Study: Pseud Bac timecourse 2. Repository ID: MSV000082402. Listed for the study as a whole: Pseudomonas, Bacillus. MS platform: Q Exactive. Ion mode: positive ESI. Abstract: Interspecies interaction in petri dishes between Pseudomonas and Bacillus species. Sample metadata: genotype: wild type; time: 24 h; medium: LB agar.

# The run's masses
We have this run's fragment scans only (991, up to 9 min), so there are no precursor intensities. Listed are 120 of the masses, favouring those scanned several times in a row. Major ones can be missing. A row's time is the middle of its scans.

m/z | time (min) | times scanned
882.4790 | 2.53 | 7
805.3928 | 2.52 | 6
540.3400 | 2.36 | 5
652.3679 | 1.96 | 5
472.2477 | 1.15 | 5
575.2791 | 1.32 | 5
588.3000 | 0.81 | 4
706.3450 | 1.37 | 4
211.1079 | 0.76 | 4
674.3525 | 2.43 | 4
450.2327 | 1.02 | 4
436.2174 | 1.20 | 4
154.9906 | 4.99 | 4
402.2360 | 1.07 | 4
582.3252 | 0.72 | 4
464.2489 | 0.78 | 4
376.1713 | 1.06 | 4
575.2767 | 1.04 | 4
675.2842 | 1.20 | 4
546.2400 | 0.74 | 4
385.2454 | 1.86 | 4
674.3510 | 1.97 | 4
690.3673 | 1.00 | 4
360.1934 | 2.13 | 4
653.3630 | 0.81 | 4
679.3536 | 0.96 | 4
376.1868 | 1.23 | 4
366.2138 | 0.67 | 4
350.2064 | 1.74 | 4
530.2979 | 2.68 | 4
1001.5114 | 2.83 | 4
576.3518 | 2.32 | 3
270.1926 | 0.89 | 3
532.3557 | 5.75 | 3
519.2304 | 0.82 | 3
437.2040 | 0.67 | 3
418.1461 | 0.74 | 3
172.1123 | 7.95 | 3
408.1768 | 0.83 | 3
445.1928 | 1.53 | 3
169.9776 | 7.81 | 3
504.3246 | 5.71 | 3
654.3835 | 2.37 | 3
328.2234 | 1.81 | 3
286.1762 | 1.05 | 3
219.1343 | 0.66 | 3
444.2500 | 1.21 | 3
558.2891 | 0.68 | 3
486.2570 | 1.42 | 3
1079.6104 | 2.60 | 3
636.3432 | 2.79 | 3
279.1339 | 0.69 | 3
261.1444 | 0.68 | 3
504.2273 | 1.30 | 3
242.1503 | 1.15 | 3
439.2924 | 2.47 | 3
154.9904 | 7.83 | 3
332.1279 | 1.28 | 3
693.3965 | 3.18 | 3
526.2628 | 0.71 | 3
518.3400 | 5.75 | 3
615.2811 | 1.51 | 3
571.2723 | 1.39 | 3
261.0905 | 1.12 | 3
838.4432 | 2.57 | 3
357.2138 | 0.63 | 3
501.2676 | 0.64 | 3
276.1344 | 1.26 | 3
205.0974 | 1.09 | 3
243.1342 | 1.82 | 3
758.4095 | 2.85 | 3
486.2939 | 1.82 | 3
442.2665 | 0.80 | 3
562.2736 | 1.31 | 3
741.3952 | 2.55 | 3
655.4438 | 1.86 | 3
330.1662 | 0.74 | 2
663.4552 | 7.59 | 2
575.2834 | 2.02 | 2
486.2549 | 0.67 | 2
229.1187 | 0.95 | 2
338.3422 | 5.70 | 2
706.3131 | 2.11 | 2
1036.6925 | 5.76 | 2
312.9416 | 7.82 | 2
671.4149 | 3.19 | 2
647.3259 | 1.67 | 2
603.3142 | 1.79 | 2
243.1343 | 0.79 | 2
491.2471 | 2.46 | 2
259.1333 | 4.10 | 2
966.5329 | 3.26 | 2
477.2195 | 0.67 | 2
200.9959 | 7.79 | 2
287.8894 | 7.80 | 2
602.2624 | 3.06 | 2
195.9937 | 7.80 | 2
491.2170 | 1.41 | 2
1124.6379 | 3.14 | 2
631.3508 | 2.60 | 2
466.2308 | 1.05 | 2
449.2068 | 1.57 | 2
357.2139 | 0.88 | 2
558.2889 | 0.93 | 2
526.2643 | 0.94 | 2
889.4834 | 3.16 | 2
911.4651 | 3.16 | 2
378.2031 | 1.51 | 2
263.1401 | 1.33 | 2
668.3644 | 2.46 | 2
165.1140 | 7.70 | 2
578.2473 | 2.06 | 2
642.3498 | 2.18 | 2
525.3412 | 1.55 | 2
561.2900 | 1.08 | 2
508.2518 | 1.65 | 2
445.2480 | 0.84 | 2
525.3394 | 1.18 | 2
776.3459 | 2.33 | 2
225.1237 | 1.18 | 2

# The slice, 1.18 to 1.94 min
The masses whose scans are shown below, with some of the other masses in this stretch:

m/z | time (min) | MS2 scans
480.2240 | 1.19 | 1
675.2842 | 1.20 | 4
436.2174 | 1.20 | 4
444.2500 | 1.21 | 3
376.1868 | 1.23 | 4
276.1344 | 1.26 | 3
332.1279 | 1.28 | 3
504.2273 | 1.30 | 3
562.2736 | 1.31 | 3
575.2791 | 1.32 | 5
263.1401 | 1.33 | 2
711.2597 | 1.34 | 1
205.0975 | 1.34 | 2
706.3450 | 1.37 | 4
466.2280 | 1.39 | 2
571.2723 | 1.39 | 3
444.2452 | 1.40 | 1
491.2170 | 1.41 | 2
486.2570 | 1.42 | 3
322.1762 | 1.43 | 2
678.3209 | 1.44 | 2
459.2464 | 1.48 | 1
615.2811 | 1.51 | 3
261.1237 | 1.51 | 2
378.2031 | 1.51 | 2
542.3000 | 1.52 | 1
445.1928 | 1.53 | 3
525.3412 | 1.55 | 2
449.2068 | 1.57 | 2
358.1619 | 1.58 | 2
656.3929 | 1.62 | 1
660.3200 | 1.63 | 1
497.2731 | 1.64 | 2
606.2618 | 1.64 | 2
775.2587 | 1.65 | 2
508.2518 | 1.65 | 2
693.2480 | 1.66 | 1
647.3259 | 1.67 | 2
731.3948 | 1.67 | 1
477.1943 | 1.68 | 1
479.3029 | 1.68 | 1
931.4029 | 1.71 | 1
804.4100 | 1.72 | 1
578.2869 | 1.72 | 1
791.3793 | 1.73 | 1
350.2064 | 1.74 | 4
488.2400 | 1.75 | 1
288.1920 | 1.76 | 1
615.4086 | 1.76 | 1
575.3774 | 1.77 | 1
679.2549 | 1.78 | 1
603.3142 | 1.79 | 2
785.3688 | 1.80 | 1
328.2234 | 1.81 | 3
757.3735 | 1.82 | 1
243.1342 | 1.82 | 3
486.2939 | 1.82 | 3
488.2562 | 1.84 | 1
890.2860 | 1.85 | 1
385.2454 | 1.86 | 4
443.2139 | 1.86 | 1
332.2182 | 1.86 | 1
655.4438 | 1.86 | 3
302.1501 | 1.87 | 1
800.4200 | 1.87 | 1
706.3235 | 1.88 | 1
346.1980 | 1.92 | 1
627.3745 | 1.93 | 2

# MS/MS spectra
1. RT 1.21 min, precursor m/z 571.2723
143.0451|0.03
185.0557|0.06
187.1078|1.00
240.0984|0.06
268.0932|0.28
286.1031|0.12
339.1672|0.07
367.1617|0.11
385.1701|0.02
C24H39N6O10+; most likely C24H38N6O10 as [M+H]+. No structure assigned. Confidence 0.83.
Peak formulas, by exact mass: 185.0557 = C7H9N2O4+ | 187.1078 = C8H15N2O3+ | 240.0984 = C10H14N3O4+ | 268.0932 = C11H14N3O5+ | 286.1031 = C11H16N3O6+ | 339.1672 = C15H23N4O5+

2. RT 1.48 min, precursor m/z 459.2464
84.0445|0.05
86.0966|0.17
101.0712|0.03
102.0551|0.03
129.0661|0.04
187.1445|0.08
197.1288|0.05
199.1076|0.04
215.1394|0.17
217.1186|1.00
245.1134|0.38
Low-mass fragments fit 86.0966 C5H12N+. Formula candidates: C20H35N4O8+, score 0.13.

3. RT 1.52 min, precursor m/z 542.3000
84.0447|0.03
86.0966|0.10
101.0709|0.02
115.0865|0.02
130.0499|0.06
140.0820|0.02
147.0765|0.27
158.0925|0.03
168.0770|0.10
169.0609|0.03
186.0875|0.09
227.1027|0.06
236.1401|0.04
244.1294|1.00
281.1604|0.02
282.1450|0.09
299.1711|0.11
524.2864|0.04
Low-mass fragments fit 168.0770 C7H10N3O2+, 147.0765 C5H11N2O3+, 130.0499 C5H8NO3+, 86.0966 C5H12N+. Formula candidates: C28H40N5O6+, score 0.09.

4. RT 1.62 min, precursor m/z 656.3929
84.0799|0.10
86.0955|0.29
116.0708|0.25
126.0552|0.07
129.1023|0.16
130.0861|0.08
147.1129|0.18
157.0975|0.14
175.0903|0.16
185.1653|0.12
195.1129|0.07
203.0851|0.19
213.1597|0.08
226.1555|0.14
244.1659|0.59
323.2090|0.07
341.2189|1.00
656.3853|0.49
Low-mass fragments fit 157.0975 C7H13N2O2+, 147.1129 C6H15N2O2+, 130.0861 C6H12NO2+, 129.1023 C6H13N2O+, 126.0552 C6H8NO2+, 116.0708 C5H10NO2+.

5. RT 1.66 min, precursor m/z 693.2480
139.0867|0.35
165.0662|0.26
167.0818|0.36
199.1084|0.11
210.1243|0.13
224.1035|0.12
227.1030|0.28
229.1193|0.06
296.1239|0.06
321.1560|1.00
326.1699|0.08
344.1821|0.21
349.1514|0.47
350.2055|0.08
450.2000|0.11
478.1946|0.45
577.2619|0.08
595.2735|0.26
Tentative composition C26H42N6O14P+. Confidence 0.55.
Peak formulas, by exact mass: 165.0662 = C8H9N2O2+ | 167.0818 = C8H11N2O2+ | 199.1084 = C9H15N2O3+ | 210.1243 = C10H16N3O2+ | 224.1035 = C10H14N3O3+ | 227.1030 = C10H15N2O4+ | 296.1239 = C13H18N3O5+ | 344.1821 = C15H26N3O6+ | 595.2735 = C26H39N6O10+
Structure candidates for C26H41N6O14P [M+H]+, most likely first: CC(NC(=O)C1CCC(=O)N1)C(=O)NC(COP(=O)(O)O)C(=O)N1CCCC1C(=O)NC(CCC(=O)O)C(=O)NC(C(=O)O)C(C)C (in silico) 0.13 | not listed 0.87

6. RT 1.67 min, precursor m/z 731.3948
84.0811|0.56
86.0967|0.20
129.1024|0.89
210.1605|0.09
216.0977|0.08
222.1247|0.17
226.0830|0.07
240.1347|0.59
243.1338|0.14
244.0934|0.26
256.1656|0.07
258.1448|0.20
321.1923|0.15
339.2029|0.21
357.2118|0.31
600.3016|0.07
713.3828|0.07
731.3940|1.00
C31H55N8O12+; most likely C31H54N8O12 as [M+H]+. No structure assigned. Confidence 0.81.
Peak formulas, by exact mass: 84.0811 = C5H10N+ | 86.0967 = C5H12N+ | 129.1024 = C6H13N2O+ | 210.1605 = C11H20N3O+ | 216.0977 = C8H14N3O4+ | 222.1247 = C11H16N3O2+ | 240.1347 = C11H18N3O3+ | 243.1338 = C11H19N2O4+ | 256.1656 = C12H22N3O3+ | 258.1448 = C11H20N3O4+ | 357.2118 = C15H33O9+ | 713.3828 = C31H53N8O11+ | 731.3940 = C31H55N8O12+ (precursor)

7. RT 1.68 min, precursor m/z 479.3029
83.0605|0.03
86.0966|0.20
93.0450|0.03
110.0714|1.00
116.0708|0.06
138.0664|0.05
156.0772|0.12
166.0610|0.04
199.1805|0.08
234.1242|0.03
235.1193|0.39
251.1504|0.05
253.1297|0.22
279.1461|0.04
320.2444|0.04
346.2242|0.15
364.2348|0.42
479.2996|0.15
Low-mass fragments fit 156.0772 C6H10N3O2+, 116.0708 C5H10NO2+, 110.0714 C5H8N3+, 86.0966 C5H12N+.

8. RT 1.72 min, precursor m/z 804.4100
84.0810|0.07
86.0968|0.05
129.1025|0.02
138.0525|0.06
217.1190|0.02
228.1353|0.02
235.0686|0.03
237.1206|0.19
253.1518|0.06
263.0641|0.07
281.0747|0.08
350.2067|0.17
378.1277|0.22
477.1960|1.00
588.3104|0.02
Low-mass fragments fit 86.0968 C5H12N+, 84.0810 C5H10N+.

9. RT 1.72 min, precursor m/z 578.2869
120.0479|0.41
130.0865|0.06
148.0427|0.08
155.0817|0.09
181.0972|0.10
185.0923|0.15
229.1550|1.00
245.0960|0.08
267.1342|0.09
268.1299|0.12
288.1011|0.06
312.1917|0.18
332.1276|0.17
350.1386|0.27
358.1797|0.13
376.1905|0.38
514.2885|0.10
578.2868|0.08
C24H44N5O9S+; most likely C24H43N5O9S as [M+H]+. No structure assigned. Confidence 0.84.
Peak formulas, by exact mass: 120.0479 = C4H10NOS+ | 130.0865 = C6H12NO2+ | 148.0427 = C5H10NO2S+ | 155.0817 = C7H11N2O2+ | 181.0972 = C9H13N2O2+ | 185.0923 = C8H13N2O3+ | 229.1550 = C11H21N2O3+ | 267.1342 = C13H19N2O4+ | 268.1299 = C12H18N3O4+ | 288.1011 = C11H18N3O4S+ | 312.1917 = C15H26N3O4+ | 332.1276 = C13H22N3O5S+ | 350.1386 = C13H24N3O6S+ | 358.1797 = C16H28N3O4S+ | 376.1905 = C16H30N3O5S+ | 514.2885 = C23H40N5O8+ | 578.2868 = C24H44N5O9S+ (precursor)

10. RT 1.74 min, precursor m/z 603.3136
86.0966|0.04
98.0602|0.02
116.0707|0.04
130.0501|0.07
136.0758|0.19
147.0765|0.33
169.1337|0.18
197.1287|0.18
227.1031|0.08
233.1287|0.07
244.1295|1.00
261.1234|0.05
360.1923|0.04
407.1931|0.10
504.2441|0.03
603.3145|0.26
Likely CC(C)C(N)C(=O)N1CCCC1C(=O)NC(Cc1ccc(O)cc1)C(=O)N1CCCC1C(=O)NC(CCC(N)=O)C(=O)O or a close isomer (C29H42N6O8, [M+H]+). Confidence 0.78.
Peak formulas, by exact mass: 130.0501 = C5H8NO3+ | 136.0758 = C8H10NO+ | 147.0765 = C5H11N2O3+ | 169.1337 = C9H17N2O+ | 197.1287 = C10H17N2O2+ | 227.1031 = C10H15N2O4+ | 233.1287 = C13H17N2O2+ | 244.1295 = C10H18N3O4+ | 261.1234 = C14H17N2O3+ | 360.1923 = C19H26N3O4+ | 407.1931 = C19H27N4O6+ | 603.3145 = C29H43N6O8+ (precursor)

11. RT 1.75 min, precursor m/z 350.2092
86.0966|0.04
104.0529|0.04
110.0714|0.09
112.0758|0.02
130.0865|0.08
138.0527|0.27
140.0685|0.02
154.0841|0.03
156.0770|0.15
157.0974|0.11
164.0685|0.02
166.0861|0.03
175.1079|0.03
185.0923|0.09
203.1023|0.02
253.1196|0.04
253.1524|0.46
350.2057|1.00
Low-mass fragments fit 157.0974 C7H13N2O2+, 156.0770 C6H10N3O2+, 130.0865 C6H12NO2+, 112.0758 C6H10NO+, 110.0714 C5H8N3+, 86.0966 C5H12N+.

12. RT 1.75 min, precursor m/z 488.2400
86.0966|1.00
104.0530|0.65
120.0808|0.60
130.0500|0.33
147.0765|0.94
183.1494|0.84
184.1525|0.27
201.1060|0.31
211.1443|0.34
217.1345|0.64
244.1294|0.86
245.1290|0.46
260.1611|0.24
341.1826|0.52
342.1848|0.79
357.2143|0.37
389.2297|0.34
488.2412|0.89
Low-mass fragments fit 147.0765 C5H11N2O3+, 130.0500 C5H8NO3+, 120.0808 C8H10N+, 86.0966 C5H12N+.

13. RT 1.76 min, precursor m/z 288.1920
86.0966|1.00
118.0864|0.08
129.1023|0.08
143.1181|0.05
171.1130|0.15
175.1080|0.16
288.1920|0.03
Tentatively Ile-Gly-Val, CCC(C)C(N)C(=O)NCC(=O)NC(C(=O)O)C(C)C or a related isomer (C13H25N3O4, [M+H]+). Confidence 0.57. Class: Polypeptides.
Peak formulas, by exact mass: 86.0966 = C5H12N+ | 118.0864 = C5H12NO2+ | 129.1023 = C6H13N2O+ | 143.1181 = C7H15N2O+ | 171.1130 = C8H15N2O2+ | 175.1080 = C7H15N2O3+ | 288.1920 = C13H26N3O4+ (precursor)

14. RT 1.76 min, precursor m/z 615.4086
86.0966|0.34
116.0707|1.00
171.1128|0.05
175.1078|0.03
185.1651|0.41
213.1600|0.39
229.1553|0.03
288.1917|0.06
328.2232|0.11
Low-mass fragments fit 116.0707 C5H10NO2+, 86.0966 C5H12N+.

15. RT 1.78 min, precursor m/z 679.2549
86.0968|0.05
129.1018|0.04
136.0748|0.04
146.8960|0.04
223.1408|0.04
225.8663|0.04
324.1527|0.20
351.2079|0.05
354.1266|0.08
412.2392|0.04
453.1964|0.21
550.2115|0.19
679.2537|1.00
C27H40N6NaO13+; most likely C27H40N6O13 as [M+Na]+. No structure assigned. A better scan would help confirm this. Confidence 0.88.
Peak formulas, by exact mass: 86.0968 = C5H12N+ | 129.1018 = C6H13N2O+ | 136.0748 = C6H8N4+• | 223.1408 = C7H19N4O4+ | 412.2392 = C15H34N5O8+ | 550.2115 = C22H33N5NaO10+ | 679.2537 = C27H40N6NaO13+ (precursor)

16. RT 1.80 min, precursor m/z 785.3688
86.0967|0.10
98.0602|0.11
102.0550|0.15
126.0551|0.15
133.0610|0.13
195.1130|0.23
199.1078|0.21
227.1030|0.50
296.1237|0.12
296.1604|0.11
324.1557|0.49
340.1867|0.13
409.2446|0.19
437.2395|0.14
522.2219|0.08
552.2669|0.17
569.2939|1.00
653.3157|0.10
C33H53N8O14+; most likely C33H52N8O14 as [M+H]+. No structure assigned. Confidence 0.81.
Peak formulas, by exact mass: 86.0967 = C5H12N+ | 98.0602 = C5H8NO+ | 102.0550 = C4H8NO2+ | 126.0551 = C6H8NO2+ | 133.0610 = C4H9N2O3+ | 195.1130 = C10H15N2O2+ | 199.1078 = C9H15N2O3+ | 227.1030 = C10H15N2O4+ | 296.1237 = C13H18N3O5+ | 296.1604 = C14H22N3O4+ | 324.1557 = C15H22N3O5+ | 340.1867 = C16H26N3O5+ | 653.3157 = C29H45N6O11+

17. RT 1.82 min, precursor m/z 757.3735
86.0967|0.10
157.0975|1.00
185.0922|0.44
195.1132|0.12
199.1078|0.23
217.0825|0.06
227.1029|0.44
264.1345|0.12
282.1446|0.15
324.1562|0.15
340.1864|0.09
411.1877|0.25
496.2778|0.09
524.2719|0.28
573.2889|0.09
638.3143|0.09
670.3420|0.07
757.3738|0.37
C32H53N8O13+; most likely C32H52N8O13 as [M+H]+. No structure assigned. Confidence 0.81.
Peak formulas, by exact mass: 86.0967 = C5H12N+ | 157.0975 = C7H13N2O2+ | 185.0922 = C8H13N2O3+ | 195.1132 = C10H15N2O2+ | 199.1078 = C9H15N2O3+ | 217.0825 = C8H13N2O5+ | 227.1029 = C10H15N2O4+ | 264.1345 = C13H18N3O3+ | 282.1446 = C13H20N3O4+ | 340.1864 = C16H26N3O5+ | 496.2778 = C23H38N5O7+ | 638.3143 = C28H44N7O10+ | 670.3420 = C29H48N7O11+ | 757.3738 = C32H53N8O13+ (precursor)

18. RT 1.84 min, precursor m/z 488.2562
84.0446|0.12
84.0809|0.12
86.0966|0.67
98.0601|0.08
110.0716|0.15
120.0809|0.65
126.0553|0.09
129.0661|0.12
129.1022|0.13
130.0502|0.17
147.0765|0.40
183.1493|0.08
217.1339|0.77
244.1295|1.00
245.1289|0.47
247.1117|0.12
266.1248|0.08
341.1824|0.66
Low-mass fragments fit 147.0765 C5H11N2O3+, 130.0502 C5H8NO3+, 129.1022 C6H13N2O+, 129.0661 C5H9N2O2+, 126.0553 C6H8NO2+, 120.0809 C8H10N+, 110.0716 C5H8N3+, 98.0601 C5H8NO+, 86.0966 C5H12N+, 84.0809 C5H10N+, 84.0446 C4H6NO+.

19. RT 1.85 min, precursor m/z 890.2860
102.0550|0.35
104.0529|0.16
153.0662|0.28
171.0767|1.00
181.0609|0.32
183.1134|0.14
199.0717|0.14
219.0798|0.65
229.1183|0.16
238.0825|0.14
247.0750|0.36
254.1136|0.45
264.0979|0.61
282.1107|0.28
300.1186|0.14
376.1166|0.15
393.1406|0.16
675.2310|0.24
Low-mass fragments fit 171.0767 C7H11N2O3+, 153.0662 C7H9N2O2+, 102.0550 C4H8NO2+.

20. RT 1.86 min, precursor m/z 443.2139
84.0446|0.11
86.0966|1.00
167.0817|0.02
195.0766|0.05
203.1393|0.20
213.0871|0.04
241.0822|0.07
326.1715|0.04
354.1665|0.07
Tentative composition C19H31N4O8+. Confidence 0.83.
Peak formulas, by exact mass: 84.0446 = C4H6NO+ | 86.0966 = C5H12N+ | 195.0766 = C9H11N2O3+ | 203.1393 = C9H19N2O3+ | 241.0822 = C10H13N2O5+ | 326.1715 = C15H24N3O5+ | 354.1665 = C16H24N3O6+

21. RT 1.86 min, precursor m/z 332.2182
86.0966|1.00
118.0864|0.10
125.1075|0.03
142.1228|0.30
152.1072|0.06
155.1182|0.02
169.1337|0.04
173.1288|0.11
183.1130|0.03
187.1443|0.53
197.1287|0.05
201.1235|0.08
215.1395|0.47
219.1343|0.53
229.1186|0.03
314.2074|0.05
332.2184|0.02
Tentatively Ile-Thr-Val, CCC(C)C(N)C(=O)NC(C(=O)NC(C(=O)O)C(C)C)C(C)O or a related isomer (C15H29N3O5, [M+H]+). Confidence 0.52.
Peak formulas, by exact mass: 86.0966 = C5H12N+ | 118.0864 = C5H12NO2+ | 142.1228 = C8H16NO+ | 152.1072 = C9H14NO+ | 173.1288 = C8H17N2O2+ | 187.1443 = C9H19N2O2+ | 197.1287 = C10H17N2O2+ | 201.1235 = C9H17N2O3+ | 215.1395 = C10H19N2O3+ | 219.1343 = C9H19N2O4+ | 314.2074 = C15H28N3O4+ | 332.2184 = C15H30N3O5+ (precursor)
Structure candidates for C15H29N3O5 [M+H]+, most likely first: Ile-Thr-Val, CCC(C)C(N)C(=O)NC(C(=O)NC(C(=O)O)C(C)C)C(C)O 0.41 | Leu-Thr-Val, CC(C)CC(N)C(=O)NC(C(=O)NC(C(=O)O)C(C)C)C(C)O 0.07 | not listed 0.52

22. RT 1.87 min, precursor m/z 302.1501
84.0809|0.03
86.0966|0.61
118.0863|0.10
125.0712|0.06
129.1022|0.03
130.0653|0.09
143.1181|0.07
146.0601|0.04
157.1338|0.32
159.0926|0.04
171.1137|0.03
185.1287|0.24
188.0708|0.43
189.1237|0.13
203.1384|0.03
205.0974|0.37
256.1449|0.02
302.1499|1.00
Tentatively prolyltryptophan, O=C(O)C(Cc1c[nH]c2ccccc12)NC(=O)C1CCCN1 or a related isomer (C16H19N3O3, [M+H]+). Confidence 0.68. Class: Carboxylic acids and derivatives.
Peak formulas, by exact mass: 84.0809 = C5H10N+ | 86.0966 = C5H12N+ | 118.0863 = C5H12NO2+ | 125.0712 = C6H9N2O+ | 129.1022 = C6H13N2O+ | 130.0653 = C9H8N+ | 143.1181 = C7H15N2O+ | 146.0601 = C9H8NO+ | 159.0926 = C10H11N2+ | 171.1137 = C8H15N2O2+ | 188.0708 = C11H10NO2+ | 205.0974 = C11H13N2O2+ | 302.1499 = C16H20N3O3+ (precursor)

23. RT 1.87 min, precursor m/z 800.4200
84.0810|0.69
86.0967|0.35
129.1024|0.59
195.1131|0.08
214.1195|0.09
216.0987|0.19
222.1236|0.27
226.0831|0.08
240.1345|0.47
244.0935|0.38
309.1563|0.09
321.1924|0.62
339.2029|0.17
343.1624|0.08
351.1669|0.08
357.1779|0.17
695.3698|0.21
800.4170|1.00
Low-mass fragments fit 129.1024 C6H13N2O+, 86.0967 C5H12N+, 84.0810 C5H10N+.

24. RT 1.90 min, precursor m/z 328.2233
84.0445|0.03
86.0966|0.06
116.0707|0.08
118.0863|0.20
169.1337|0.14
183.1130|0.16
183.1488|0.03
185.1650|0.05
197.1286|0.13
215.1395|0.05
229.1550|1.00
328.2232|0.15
C16H30N3O4+; most likely C16H29N3O4 as [M+H]+. No structure assigned. Confidence 0.99.
Peak formulas, by exact mass: 86.0966 = C5H12N+ | 116.0707 = C5H10NO2+ | 118.0863 = C5H12NO2+ | 169.1337 = C9H17N2O+ | 183.1130 = C9H15N2O2+ | 185.1650 = C10H21N2O+ | 197.1286 = C10H17N2O2+ | 215.1395 = C10H19N2O3+ | 229.1550 = C11H21N2O3+ | 328.2232 = C16H30N3O4+ (precursor)
Structure candidates for C16H29N3O4 [M+H]+, most likely first: CCC(C)C(NC(=O)C1CCCN1C(=O)C(N)C(C)C)C(=O)O 0.29 | Diprotin B, CC(C)CC(NC(=O)C1CCCN1C(=O)C(N)C(C)C)C(=O)O 0.26 | Ile-Pro-Val, CCC(C)C(N)C(=O)N1CCCC1C(=O)NC(C(=O)O)C(C)C 0.05 | not listed 0.40

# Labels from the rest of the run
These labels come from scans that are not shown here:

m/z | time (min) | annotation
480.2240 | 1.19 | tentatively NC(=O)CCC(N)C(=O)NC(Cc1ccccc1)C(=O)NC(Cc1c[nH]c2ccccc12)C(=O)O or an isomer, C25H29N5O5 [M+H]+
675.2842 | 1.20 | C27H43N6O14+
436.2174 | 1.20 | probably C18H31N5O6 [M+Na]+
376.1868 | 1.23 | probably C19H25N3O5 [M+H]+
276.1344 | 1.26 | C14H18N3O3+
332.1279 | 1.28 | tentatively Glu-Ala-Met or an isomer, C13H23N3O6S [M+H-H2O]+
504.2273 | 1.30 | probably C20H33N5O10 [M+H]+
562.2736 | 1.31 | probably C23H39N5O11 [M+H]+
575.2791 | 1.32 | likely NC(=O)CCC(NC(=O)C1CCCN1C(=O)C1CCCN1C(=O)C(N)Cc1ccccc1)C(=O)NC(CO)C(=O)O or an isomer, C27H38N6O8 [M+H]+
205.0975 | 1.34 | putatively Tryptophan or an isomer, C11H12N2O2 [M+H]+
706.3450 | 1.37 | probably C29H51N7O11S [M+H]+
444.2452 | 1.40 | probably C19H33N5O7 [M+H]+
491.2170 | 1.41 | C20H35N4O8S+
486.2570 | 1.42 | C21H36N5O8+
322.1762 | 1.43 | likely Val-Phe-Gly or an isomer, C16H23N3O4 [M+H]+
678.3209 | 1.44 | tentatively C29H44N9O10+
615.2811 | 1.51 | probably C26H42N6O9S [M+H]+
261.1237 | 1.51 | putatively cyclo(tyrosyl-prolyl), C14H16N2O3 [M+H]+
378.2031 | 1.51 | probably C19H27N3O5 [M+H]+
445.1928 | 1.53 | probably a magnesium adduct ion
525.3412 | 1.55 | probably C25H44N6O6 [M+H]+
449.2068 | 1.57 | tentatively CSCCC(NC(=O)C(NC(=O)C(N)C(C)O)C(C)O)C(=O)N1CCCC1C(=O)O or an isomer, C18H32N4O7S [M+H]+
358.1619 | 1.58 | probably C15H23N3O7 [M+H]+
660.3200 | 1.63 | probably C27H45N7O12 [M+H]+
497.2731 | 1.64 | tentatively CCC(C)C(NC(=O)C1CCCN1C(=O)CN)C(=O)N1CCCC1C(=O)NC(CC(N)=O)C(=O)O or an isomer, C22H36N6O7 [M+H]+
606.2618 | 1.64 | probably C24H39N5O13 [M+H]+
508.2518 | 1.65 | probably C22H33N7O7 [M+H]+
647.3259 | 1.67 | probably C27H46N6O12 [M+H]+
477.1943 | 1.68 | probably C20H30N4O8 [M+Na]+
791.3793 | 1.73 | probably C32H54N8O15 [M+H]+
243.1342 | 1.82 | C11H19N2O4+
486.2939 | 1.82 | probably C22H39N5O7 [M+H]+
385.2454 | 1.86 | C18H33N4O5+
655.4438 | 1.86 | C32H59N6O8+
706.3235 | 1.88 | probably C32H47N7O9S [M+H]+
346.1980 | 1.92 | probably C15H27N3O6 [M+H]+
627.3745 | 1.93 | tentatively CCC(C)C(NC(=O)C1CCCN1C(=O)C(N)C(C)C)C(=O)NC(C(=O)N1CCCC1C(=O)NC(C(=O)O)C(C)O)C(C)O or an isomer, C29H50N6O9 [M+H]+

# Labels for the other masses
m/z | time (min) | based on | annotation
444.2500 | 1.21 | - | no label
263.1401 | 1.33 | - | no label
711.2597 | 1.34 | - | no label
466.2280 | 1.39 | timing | probably [M+Na]+ of the molecule that gives 444.2452 (C19H33N5O7)
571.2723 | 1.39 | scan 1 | probably C24H38N6O10 [M+H]+
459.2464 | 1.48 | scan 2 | no label
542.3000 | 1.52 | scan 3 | no label
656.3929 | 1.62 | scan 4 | no label
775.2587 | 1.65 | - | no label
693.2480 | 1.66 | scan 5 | tentatively C26H42N6O14P+
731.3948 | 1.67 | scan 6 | probably C31H54N8O12 [M+H]+
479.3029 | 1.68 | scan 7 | no label
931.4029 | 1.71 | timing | probably [2M+Na]+ of the molecule that gives 477.1943 (C20H30N4O8)
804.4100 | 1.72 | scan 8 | no label
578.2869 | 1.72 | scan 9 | probably C24H43N5O9S [M+H]+
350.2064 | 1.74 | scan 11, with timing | probably [M+Na]+ of the molecule that gives 328.2234 (C16H29N3O4)
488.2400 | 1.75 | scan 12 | no label
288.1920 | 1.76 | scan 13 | tentatively Ile-Gly-Val or an isomer, C13H25N3O4 [M+H]+
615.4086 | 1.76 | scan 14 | no label
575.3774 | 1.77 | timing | probably [2M+H]+ of the molecule that gives 288.1920 (tentatively Ile-Gly-Val or an isomer)
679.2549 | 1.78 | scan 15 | probably C27H40N6O13 [M+Na]+
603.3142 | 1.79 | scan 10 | likely CC(C)C(N)C(=O)N1CCCC1C(=O)NC(Cc1ccc(O)cc1)C(=O)N1CCCC1C(=O)NC(CCC(N)=O)C(=O)O or an isomer, C29H42N6O8 [M+H]+
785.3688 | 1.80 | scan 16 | probably C33H52N8O14 [M+H]+
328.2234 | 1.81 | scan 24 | probably C16H29N3O4 [M+H]+
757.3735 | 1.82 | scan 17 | probably C32H52N8O13 [M+H]+
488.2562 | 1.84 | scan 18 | no label
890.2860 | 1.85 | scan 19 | no label
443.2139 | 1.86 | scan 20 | tentatively C19H31N4O8+
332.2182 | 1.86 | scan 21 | tentatively Ile-Thr-Val or an isomer, C15H29N3O5 [M+H]+
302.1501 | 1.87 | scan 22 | tentatively prolyltryptophan or an isomer, C16H19N3O3 [M+H]+
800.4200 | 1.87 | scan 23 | no label

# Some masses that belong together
- At 1.40 min, 2 masses probably come from one molecule, C19H33N5O7: 444.2452 [M+H]+ and 466.2280 [M+Na]+.
- At 1.68 min, 2 masses probably come from one molecule, C20H30N4O8: 477.1943 [M+Na]+ and 931.4029 [2M+Na]+.
- At 1.76 min, 2 masses probably come from one molecule, tentatively Ile-Gly-Val or an isomer (C13H25N3O4): 288.1920 [M+H]+ and 575.3774 [2M+H]+.
- At 1.81 min, 2 masses probably come from one molecule, C16H29N3O4: 328.2234 [M+H]+ and 350.2064 [M+Na]+.